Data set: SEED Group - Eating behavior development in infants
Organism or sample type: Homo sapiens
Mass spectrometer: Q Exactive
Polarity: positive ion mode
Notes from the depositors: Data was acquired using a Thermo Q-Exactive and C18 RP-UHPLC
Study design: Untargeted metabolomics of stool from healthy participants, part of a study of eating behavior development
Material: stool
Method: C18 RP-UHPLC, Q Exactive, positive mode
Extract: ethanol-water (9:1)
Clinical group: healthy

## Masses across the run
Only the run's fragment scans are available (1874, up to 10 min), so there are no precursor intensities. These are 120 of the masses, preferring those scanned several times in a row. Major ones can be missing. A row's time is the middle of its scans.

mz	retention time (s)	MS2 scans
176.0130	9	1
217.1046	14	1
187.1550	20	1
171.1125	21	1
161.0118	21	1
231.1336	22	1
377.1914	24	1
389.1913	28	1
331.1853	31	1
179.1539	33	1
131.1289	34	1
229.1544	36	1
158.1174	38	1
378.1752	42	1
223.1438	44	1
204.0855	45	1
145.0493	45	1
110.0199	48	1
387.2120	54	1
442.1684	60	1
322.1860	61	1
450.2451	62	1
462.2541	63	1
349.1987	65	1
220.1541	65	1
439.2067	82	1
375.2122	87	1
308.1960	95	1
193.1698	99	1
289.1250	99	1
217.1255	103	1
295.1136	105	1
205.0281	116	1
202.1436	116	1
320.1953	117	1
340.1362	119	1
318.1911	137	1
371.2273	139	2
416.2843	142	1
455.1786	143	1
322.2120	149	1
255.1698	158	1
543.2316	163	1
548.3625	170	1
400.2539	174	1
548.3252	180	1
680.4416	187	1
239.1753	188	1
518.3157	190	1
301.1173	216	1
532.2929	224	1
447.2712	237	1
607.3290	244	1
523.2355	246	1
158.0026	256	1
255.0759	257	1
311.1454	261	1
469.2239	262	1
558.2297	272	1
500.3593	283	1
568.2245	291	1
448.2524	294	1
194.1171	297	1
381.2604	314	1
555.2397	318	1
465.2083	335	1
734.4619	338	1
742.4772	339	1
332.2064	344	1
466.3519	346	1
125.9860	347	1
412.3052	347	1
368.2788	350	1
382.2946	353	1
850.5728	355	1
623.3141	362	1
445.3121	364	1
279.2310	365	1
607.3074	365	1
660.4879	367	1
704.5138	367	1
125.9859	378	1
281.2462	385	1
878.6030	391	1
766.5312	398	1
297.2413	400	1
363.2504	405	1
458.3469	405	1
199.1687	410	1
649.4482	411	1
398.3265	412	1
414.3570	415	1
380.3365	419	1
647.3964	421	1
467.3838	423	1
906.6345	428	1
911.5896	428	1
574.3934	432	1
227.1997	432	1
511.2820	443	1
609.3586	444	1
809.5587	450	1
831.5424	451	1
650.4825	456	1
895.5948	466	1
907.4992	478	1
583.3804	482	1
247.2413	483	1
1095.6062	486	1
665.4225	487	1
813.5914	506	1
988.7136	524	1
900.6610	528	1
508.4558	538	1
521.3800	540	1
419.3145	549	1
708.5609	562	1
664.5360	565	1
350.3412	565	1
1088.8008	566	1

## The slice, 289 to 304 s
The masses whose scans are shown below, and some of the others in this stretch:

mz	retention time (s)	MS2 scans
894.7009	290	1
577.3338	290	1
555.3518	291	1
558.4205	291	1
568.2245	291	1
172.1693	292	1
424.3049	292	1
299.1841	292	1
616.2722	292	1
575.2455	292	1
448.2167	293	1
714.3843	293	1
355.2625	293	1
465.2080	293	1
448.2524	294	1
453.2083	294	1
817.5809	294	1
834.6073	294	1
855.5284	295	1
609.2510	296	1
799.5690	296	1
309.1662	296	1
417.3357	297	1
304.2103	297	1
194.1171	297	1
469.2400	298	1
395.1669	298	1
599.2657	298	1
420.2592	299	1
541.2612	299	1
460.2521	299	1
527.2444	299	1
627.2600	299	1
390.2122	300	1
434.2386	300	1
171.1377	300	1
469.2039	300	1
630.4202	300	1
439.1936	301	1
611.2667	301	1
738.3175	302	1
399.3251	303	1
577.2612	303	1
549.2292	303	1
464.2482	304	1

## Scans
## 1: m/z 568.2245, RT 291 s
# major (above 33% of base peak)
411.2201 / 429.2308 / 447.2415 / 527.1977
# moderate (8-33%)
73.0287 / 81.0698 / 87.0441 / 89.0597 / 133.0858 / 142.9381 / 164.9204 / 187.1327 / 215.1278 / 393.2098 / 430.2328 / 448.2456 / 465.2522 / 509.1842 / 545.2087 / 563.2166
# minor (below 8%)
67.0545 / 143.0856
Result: Fragments with one fitting formula: 143.0856 C11H11+, 89.0597 C4H9O2+, 87.0441 C4H7O2+, 81.0698 C6H9+, 73.0287 C3H5O2+, 67.0545 C5H7+.

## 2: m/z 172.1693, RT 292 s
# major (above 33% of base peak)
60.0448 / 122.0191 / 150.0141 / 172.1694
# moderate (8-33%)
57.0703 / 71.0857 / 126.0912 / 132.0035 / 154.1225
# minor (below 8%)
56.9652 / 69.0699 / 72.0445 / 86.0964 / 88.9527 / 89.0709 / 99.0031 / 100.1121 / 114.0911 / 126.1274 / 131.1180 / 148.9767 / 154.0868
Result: Likely formula C10H21NO ([M+H]+, ion C10H22NO+).

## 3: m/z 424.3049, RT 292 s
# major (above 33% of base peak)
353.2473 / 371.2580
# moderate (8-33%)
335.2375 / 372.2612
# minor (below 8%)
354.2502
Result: Likely 3-Dehydrocholic acid, CC(CCC(=O)O)C1CCC2C3C(O)CC4CC(=O)CCC4(C)C3CC(O)C12C or a close isomer (C24H38O5, [M+NH4]+). Estimated probability 0.88. Class: Steroids and steroid derivatives.
Peak assignments:
m/z 335.2375 C24H31O+
m/z 353.2473 C24H33O2+
m/z 371.2580 C24H35O3+ (2 H2O + NH3 lost)
Ranked candidates for C24H38O5 [M+NH4]+:
3-Dehydrocholic acid, CC(CCC(=O)O)C1CCC2C3C(O)CC4CC(=O)CCC4(C)C3CC(O)C12C, p=31%
none of these, p=69%

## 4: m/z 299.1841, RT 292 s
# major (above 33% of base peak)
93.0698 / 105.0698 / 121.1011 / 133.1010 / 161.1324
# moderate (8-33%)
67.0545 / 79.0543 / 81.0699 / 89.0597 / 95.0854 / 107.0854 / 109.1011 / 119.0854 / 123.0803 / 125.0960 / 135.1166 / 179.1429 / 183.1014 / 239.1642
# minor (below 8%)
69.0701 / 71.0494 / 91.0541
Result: Likely formula C16H26O5 ([M+H]+, ion C16H27O5+). Estimated probability 0.75.
Peak assignments:
m/z 67.0545 C5H7+
m/z 69.0701 C5H9+
m/z 71.0494 C4H7O+
m/z 79.0543 C6H7+
m/z 81.0699 C6H9+
m/z 89.0597 C4H9O2+
m/z 91.0541 C7H7+
m/z 93.0698 C7H9+
m/z 95.0854 C7H11+
m/z 105.0698 C8H9+
m/z 107.0854 C8H11+
m/z 109.1011 C8H13+
m/z 119.0854 C9H11+
m/z 121.1011 C9H13+
m/z 123.0803 C8H11O+
m/z 125.0960 C8H13O+
m/z 135.1166 C10H15+
m/z 161.1324 C12H17+
m/z 179.1429 C12H19O+
m/z 183.1014 C10H15O3+
m/z 239.1642 C14H23O3+ (C2H4O2 lost)

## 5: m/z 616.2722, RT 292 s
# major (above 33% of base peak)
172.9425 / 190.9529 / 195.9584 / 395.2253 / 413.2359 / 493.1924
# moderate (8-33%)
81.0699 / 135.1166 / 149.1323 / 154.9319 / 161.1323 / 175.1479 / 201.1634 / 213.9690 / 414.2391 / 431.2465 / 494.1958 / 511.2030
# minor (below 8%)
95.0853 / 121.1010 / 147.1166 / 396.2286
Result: Fragments with one fitting formula: 161.1323 C12H17+, 149.1323 C11H17+, 147.1166 C11H15+, 135.1166 C10H15+, 121.1010 C9H13+, 95.0853 C7H11+, 81.0699 C6H9+.

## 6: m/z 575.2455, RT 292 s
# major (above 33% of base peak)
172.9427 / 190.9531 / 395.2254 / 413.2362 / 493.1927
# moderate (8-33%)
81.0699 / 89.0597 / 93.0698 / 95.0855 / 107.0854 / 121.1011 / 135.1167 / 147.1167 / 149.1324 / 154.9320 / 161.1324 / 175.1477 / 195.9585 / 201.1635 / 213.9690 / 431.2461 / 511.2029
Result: Fragments with one fitting formula: 161.1324 C12H17+, 149.1324 C11H17+, 147.1167 C11H15+, 135.1167 C10H15+, 121.1011 C9H13+, 107.0854 C8H11+, 95.0855 C7H11+, 93.0698 C7H9+, 89.0597 C4H9O2+, 81.0699 C6H9+.

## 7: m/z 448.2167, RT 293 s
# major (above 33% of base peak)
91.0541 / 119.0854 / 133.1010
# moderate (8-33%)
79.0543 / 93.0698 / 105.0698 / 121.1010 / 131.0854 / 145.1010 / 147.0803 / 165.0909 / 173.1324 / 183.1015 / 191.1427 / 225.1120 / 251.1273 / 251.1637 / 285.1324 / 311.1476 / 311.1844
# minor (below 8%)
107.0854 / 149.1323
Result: Likely formula C20H30O10 ([M+NH4]+, ion C20H34NO10+). Estimated probability 0.81.
Peak assignments:
m/z 79.0543 C6H7+
m/z 91.0541 C7H7+
m/z 93.0698 C7H9+
m/z 105.0698 C8H9+
m/z 107.0854 C8H11+
m/z 119.0854 C9H11+
m/z 121.1010 C9H13+
m/z 131.0854 C10H11+
m/z 145.1010 C11H13+
m/z 147.0803 C10H11O+
m/z 149.1323 C11H17+
m/z 165.0909 C10H13O2+
m/z 173.1324 C13H17+
m/z 183.1015 C10H15O3+
m/z 191.1427 C13H19O+
m/z 225.1120 C12H17O4+
m/z 251.1273 C14H19O4+
m/z 251.1637 C15H23O3+
m/z 285.1324 C14H21O6+
m/z 311.1476 C16H23O6+
m/z 311.1844 C17H27O5+
Ranked candidates for C20H30O10 [M+NH4]+:
CC(=O)OC(C)CC(CC(CC1CC(OC(C)=O)CC(=O)O1)OC(C)=O)OC(C)=O, p=29%
CC(=O)OCC1C(COC(C)=O)C(COC(C)=O)C(COC(C)=O)C1COC(C)=O, p=3%
none of these, p=68%

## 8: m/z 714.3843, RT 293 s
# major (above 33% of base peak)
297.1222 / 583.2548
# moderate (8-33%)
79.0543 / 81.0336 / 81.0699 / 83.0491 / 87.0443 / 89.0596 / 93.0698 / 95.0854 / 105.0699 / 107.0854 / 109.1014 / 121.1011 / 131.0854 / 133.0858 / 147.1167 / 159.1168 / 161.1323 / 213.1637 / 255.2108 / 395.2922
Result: Fragments with one fitting formula: 161.1323 C12H17+, 159.1168 C12H15+, 147.1167 C11H15+, 131.0854 C10H11+, 121.1011 C9H13+, 109.1014 C8H13+, 107.0854 C8H11+, 105.0699 C8H9+, 95.0854 C7H11+, 93.0698 C7H9+, 89.0596 C4H9O2+, 87.0443 C4H7O2+, 81.0699 C6H9+, 81.0336 C5H5O+, 79.0543 C6H7+.

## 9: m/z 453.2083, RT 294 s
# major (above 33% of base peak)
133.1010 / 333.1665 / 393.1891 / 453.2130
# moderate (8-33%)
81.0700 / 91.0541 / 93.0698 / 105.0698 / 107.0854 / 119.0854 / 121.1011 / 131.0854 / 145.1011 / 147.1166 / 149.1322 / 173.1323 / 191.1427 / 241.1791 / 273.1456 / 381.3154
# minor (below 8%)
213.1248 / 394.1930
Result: Formula candidates: C21H34NaO9+ 0.17. Precursor loses C2H4O2 to 393.1891, C6H12O6 to 273.1456. Fragments with one fitting formula: 173.1323 C13H17+, 149.1322 C11H17+, 147.1166 C11H15+, 145.1011 C11H13+, 131.0854 C10H11+, 121.1011 C9H13+, 119.0854 C9H11+, 107.0854 C8H11+, 105.0698 C8H9+, 93.0698 C7H9+, 91.0541 C7H7+, 81.0700 C6H9+.

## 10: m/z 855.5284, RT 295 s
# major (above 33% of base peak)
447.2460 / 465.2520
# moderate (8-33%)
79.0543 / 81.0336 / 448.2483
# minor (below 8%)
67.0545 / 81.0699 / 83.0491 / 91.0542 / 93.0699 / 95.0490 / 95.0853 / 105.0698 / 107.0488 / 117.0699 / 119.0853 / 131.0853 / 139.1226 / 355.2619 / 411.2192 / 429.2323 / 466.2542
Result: Fragments with one fitting formula: 131.0853 C10H11+, 119.0853 C9H11+, 105.0698 C8H9+, 93.0699 C7H9+, 91.0542 C7H7+, 81.0699 C6H9+, 79.0543 C6H7+.

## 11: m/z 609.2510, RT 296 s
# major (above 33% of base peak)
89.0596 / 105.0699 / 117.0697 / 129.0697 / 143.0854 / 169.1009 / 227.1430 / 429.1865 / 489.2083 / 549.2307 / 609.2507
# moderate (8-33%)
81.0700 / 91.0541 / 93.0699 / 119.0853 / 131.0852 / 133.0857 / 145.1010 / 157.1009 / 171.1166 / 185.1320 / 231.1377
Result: Likely formula C28H42O13 ([M+Na]+, ion C28H42NaO13+). Estimated probability 0.83.
Peak assignments:
m/z 81.0700 C6H9+
m/z 89.0596 C4H9O2+
m/z 91.0541 C7H7+
m/z 93.0699 C7H9+
m/z 105.0699 C8H9+
m/z 117.0697 C9H9+
m/z 119.0853 C9H11+
m/z 129.0697 C10H9+
m/z 131.0852 C10H11+
m/z 143.0854 C11H11+
m/z 145.1010 C11H13+
m/z 157.1009 C12H13+
m/z 169.1009 C13H13+
m/z 171.1166 C13H15+
m/z 185.1320 C14H17+
m/z 227.1430 C16H19O+
m/z 231.1377 C15H19O2+
m/z 429.1865 C22H30NaO7+
m/z 489.2083 C24H34NaO9+
m/z 549.2307 C26H38NaO11+ (C2H4O2 lost)
m/z 609.2507 precursor

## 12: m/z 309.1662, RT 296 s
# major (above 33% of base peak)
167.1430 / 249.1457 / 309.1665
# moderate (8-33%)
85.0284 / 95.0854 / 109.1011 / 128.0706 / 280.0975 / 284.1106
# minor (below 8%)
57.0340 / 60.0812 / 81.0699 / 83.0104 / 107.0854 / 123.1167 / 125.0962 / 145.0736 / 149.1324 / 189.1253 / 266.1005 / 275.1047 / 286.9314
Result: Ion formula probably C15H26NaO5+. A better scan would help confirm this. Estimated probability 0.69.
Peak assignments:
m/z 57.0340 C3H5O+
m/z 81.0699 C6H9+
m/z 83.0104 C2H4NaO2+
m/z 85.0284 C4H5O2+
m/z 95.0854 C7H11+
m/z 107.0854 C8H11+
m/z 109.1011 C8H13+
m/z 123.1167 C9H15+
m/z 125.0962 C8H13O+
m/z 149.1324 C11H17+
m/z 167.1430 C11H19O+
m/z 189.1253 C11H18NaO+
m/z 249.1457 C13H22NaO3+ (C2H4O2 lost)
m/z 309.1665 precursor

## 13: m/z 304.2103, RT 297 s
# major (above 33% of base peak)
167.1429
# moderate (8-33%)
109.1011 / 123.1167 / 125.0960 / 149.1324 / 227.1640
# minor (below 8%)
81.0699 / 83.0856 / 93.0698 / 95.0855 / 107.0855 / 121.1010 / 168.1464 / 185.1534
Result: Likely formula C15H26O5 ([M+NH4]+, ion C15H30NO5+). Estimated probability 0.81.
Peak assignments:
m/z 81.0699 C6H9+
m/z 95.0855 C7H11+
m/z 107.0855 C8H11+
m/z 109.1011 C8H13+
m/z 121.1010 C9H13+
m/z 123.1167 C9H15+
m/z 125.0960 C8H13O+
m/z 149.1324 C11H17+
m/z 167.1429 C11H19O+
m/z 185.1534 C11H21O2+
m/z 227.1640 C13H23O3+ (C2H7NO2 lost)

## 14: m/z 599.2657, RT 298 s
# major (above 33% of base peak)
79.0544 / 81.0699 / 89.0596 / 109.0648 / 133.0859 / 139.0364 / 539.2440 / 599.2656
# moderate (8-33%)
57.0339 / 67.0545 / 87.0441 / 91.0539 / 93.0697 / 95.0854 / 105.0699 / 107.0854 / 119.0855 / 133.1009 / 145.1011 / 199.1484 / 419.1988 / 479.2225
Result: Precursor loses C2H4O2 to 539.2440. Fragments with one fitting formula: 145.1011 C11H13+, 119.0855 C9H11+, 107.0854 C8H11+, 105.0699 C8H9+, 95.0854 C7H11+, 93.0697 C7H9+, 91.0539 C7H7+, 89.0596 C4H9O2+, 87.0441 C4H7O2+, 81.0699 C6H9+, 79.0544 C6H7+, 67.0545 C5H7+, 57.0339 C3H5O+.

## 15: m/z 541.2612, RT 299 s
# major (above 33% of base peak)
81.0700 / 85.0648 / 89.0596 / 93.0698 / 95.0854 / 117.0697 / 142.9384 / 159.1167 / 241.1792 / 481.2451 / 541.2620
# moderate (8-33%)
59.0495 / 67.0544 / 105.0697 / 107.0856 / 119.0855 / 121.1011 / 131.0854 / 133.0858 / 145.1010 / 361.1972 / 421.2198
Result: Ion formula probably C27H41O11+. A better scan would help confirm this. Estimated probability 0.77.
Peak assignments:
m/z 59.0495 C3H7O+
m/z 67.0544 C5H7+
m/z 81.0700 C6H9+
m/z 85.0648 C5H9O+
m/z 89.0596 C4H9O2+
m/z 93.0698 C7H9+
m/z 95.0854 C7H11+
m/z 105.0697 C8H9+
m/z 107.0856 C8H11+
m/z 117.0697 C9H9+
m/z 119.0855 C9H11+
m/z 121.1011 C9H13+
m/z 131.0854 C10H11+
m/z 145.1010 C11H13+
m/z 159.1167 C12H15+
m/z 241.1792 C14H25O3+
m/z 421.2198 C23H33O7+
m/z 481.2451 C25H37O9+ (C2H4O2 lost)
m/z 541.2620 precursor

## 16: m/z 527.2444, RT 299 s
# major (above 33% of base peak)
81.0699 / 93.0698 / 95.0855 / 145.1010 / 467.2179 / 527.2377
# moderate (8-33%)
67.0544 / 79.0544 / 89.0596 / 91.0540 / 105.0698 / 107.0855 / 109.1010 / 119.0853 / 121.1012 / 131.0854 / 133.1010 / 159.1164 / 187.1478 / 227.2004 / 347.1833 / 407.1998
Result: Precursor loses C6H12O6 to 347.1833. Fragments with one fitting formula: 159.1164 C12H15+, 145.1010 C11H13+, 131.0854 C10H11+, 121.1012 C9H13+, 119.0853 C9H11+, 109.1010 C8H13+, 107.0855 C8H11+, 105.0698 C8H9+, 95.0855 C7H11+, 93.0698 C7H9+, 91.0540 C7H7+, 89.0596 C4H9O2+, 81.0699 C6H9+, 79.0544 C6H7+, 67.0544 C5H7+.

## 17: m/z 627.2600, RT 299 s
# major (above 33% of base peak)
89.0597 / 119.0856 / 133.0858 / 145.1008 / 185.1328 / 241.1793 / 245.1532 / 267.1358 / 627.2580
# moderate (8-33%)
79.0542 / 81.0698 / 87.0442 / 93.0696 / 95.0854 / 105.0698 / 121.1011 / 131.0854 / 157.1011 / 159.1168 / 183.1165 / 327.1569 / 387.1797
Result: Ion formula probably C28H44NaO14+. This ion alone may not settle the call. Estimated probability 0.59.
Peak assignments:
m/z 79.0542 C6H7+
m/z 81.0698 C6H9+
m/z 87.0442 C4H7O2+
m/z 89.0597 C4H9O2+
m/z 93.0696 C7H9+
m/z 95.0854 C7H11+
m/z 105.0698 C8H9+
m/z 119.0856 C9H11+
m/z 121.1011 C9H13+
m/z 131.0854 C10H11+
m/z 145.1008 C11H13+
m/z 157.1011 C12H13+
m/z 159.1168 C12H15+
m/z 183.1165 C14H15+
m/z 185.1328 C14H17+
m/z 241.1793 C14H25O3+
m/z 245.1532 C16H21O2+
m/z 267.1358 C16H20NaO2+
m/z 387.1797 C20H28NaO6+
m/z 627.2580 precursor

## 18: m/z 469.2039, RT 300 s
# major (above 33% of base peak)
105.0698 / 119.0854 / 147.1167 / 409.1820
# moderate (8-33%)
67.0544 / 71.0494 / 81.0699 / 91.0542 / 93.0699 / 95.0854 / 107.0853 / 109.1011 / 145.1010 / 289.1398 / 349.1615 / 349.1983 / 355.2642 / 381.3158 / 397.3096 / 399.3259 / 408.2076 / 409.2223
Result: Likely formula C21H34O10 ([M+Na]+, ion C21H34NaO10+). Estimated probability 0.87.
Peak assignments:
m/z 67.0544 C5H7+
m/z 71.0494 C4H7O+
m/z 81.0699 C6H9+
m/z 91.0542 C7H7+
m/z 93.0699 C7H9+
m/z 95.0854 C7H11+
m/z 105.0698 C8H9+
m/z 107.0853 C8H11+
m/z 109.1011 C8H13+
m/z 119.0854 C9H11+
m/z 145.1010 C11H13+
m/z 147.1167 C11H15+
m/z 289.1398 C15H22NaO4+
m/z 349.1615 C17H26NaO6+
m/z 349.1983 C18H30NaO5+
m/z 409.1820 C19H30NaO8+ (C2H4O2 lost)

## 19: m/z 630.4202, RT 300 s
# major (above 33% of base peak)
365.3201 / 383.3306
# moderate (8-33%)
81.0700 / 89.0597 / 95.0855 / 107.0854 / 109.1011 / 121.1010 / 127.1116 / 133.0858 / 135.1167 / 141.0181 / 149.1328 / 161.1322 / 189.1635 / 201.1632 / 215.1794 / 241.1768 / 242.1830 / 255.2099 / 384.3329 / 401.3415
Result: Likely formula C33H56O10 ([M+NH4]+, ion C33H60NO10+). Estimated probability 0.72.
Peak assignments:
m/z 81.0700 C6H9+
m/z 89.0597 C4H9O2+
m/z 95.0855 C7H11+
m/z 107.0854 C8H11+
m/z 109.1011 C8H13+
m/z 121.1010 C9H13+
m/z 127.1116 C8H15O+
m/z 135.1167 C10H15+
m/z 141.0181 C6H5O4+
m/z 149.1328 C11H17+
m/z 161.1322 C12H17+
m/z 189.1635 C14H21+
m/z 201.1632 C15H21+
m/z 215.1794 C16H23+
m/z 255.2099 C19H27+
m/z 401.3415 C27H45O2+

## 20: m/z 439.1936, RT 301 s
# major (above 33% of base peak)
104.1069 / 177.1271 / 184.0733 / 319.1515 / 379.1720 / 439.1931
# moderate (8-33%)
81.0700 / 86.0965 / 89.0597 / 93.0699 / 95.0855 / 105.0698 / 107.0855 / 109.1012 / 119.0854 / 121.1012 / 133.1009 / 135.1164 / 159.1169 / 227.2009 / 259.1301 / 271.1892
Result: Precursor loses C2H4O2 to 379.1720, C6H12O6 to 259.1301. Fragments with one fitting formula: 159.1169 C12H15+, 135.1164 C10H15+, 121.1012 C9H13+, 119.0854 C9H11+, 109.1012 C8H13+, 107.0855 C8H11+, 105.0698 C8H9+, 104.1069 C5H14NO+, 95.0855 C7H11+, 93.0699 C7H9+, 89.0597 C4H9O2+, 86.0965 C5H12N+, 81.0700 C6H9+.

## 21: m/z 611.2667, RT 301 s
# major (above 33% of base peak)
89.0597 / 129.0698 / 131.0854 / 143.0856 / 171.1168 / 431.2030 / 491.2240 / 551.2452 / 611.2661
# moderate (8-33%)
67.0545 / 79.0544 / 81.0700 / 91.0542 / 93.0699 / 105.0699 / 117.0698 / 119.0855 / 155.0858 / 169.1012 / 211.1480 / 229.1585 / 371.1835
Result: Ion formula probably C28H44NaO13+. Estimated probability 0.59.
Peak assignments:
m/z 67.0545 C5H7+
m/z 79.0544 C6H7+
m/z 81.0700 C6H9+
m/z 89.0597 C4H9O2+
m/z 91.0542 C7H7+
m/z 93.0699 C7H9+
m/z 105.0699 C8H9+
m/z 117.0698 C9H9+
m/z 119.0855 C9H11+
m/z 129.0698 C10H9+
m/z 131.0854 C10H11+
m/z 143.0856 C11H11+
m/z 155.0858 C12H11+
m/z 169.1012 C13H13+
m/z 171.1168 C13H15+
m/z 211.1480 C16H19+
m/z 229.1585 C16H21O+
m/z 371.1835 C20H28NaO5+
m/z 431.2030 C22H32NaO7+
m/z 551.2452 C26H40NaO11+ (C2H4O2 lost)
m/z 611.2661 precursor

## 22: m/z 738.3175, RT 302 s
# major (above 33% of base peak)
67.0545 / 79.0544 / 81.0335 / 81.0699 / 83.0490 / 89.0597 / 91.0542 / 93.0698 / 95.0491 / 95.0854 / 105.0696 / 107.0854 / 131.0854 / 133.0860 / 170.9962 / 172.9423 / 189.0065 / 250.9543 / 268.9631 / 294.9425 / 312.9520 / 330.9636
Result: Formula candidates: C32H52NO18+ 0.68. Top candidate: [M+NH4]+ of C32H48O18. Under C32H52NO18+: assigned product ions: 131.0854 C10H11+, 107.0854 C8H11+, 105.0696 C8H9+, 95.0854 C7H11+, 95.0491 C6H7O+, 93.0698 C7H9+, 91.0542 C7H7+, 89.0597 C4H9O2+, 83.0490 C5H7O+, 81.0699 C6H9+, 81.0335 C5H5O+, 79.0544 C6H7+, 67.0545 C5H7+.

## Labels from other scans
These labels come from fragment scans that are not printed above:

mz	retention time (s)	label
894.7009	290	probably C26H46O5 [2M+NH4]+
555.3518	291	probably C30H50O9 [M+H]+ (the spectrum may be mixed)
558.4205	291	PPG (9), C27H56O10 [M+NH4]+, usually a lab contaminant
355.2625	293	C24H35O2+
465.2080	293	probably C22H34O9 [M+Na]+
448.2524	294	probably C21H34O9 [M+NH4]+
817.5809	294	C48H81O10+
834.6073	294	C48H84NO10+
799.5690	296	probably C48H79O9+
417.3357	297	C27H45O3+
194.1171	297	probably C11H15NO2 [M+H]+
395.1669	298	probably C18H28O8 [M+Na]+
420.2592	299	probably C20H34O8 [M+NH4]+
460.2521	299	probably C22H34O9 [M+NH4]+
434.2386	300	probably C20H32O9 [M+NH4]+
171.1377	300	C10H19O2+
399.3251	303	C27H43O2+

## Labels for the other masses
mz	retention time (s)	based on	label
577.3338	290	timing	probably [M+Na]+ of the molecule that gives 555.3518 (C30H50O9)
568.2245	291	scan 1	not assigned
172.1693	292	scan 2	probably C10H21NO [M+H]+
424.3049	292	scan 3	likely 3-Dehydrocholic acid or an isomer, C24H38O5 [M+NH4]+
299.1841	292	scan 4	probably C16H26O5 [M+H]+
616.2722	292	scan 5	not assigned
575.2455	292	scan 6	not assigned
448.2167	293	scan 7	probably C20H30O10 [M+NH4]+
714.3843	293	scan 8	not assigned
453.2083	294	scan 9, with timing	probably [M+Na]+ of the molecule that gives 448.2524 (C21H34O9)
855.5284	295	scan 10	not assigned
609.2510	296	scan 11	probably C28H42O13 [M+Na]+
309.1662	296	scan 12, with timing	probably [M+Na]+ of the molecule that gives 304.2103 (C15H26O5)
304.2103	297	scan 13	probably C15H26O5 [M+NH4]+
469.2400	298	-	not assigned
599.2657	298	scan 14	not assigned
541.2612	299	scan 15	tentatively C27H41O11+
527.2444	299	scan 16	not assigned
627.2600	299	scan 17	tentatively C28H44NaO14+
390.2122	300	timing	probably [M+NH4]+ of the molecule that gives 395.1669 (C18H28O8)
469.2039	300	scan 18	probably C21H34O10 [M+Na]+
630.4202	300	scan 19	probably C33H56O10 [M+NH4]+
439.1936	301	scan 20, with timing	probably [M+Na]+ of the molecule that gives 434.2386 (C20H32O9)
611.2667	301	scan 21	tentatively C28H44NaO13+
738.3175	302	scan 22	not assigned
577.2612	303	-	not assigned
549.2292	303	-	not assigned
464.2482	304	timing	probably [M+NH4]+ of the molecule that gives 469.2039 (C21H34O10)

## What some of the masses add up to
- At 291 s, 2 masses probably come from one molecule, C30H50O9: 555.3518 [M+H]+ and 577.3338 [M+Na]+.
- At 294 s, 2 masses probably come from one molecule, C21H34O9: 448.2524 [M+NH4]+ and 453.2083 [M+Na]+.
- At 297 s, 2 masses probably come from one molecule, C15H26O5: 304.2103 [M+NH4]+ and 309.1662 [M+Na]+.
- At 298 s, 2 masses probably come from one molecule, C18H28O8: 395.1669 [M+Na]+ and 390.2122 [M+NH4]+.
- At 300 s, 2 masses probably come from one molecule, C20H32O9: 434.2386 [M+NH4]+ and 439.1936 [M+Na]+.
- At 300 s, 2 masses probably come from one molecule, C21H34O10: 469.2039 [M+Na]+ and 464.2482 [M+NH4]+.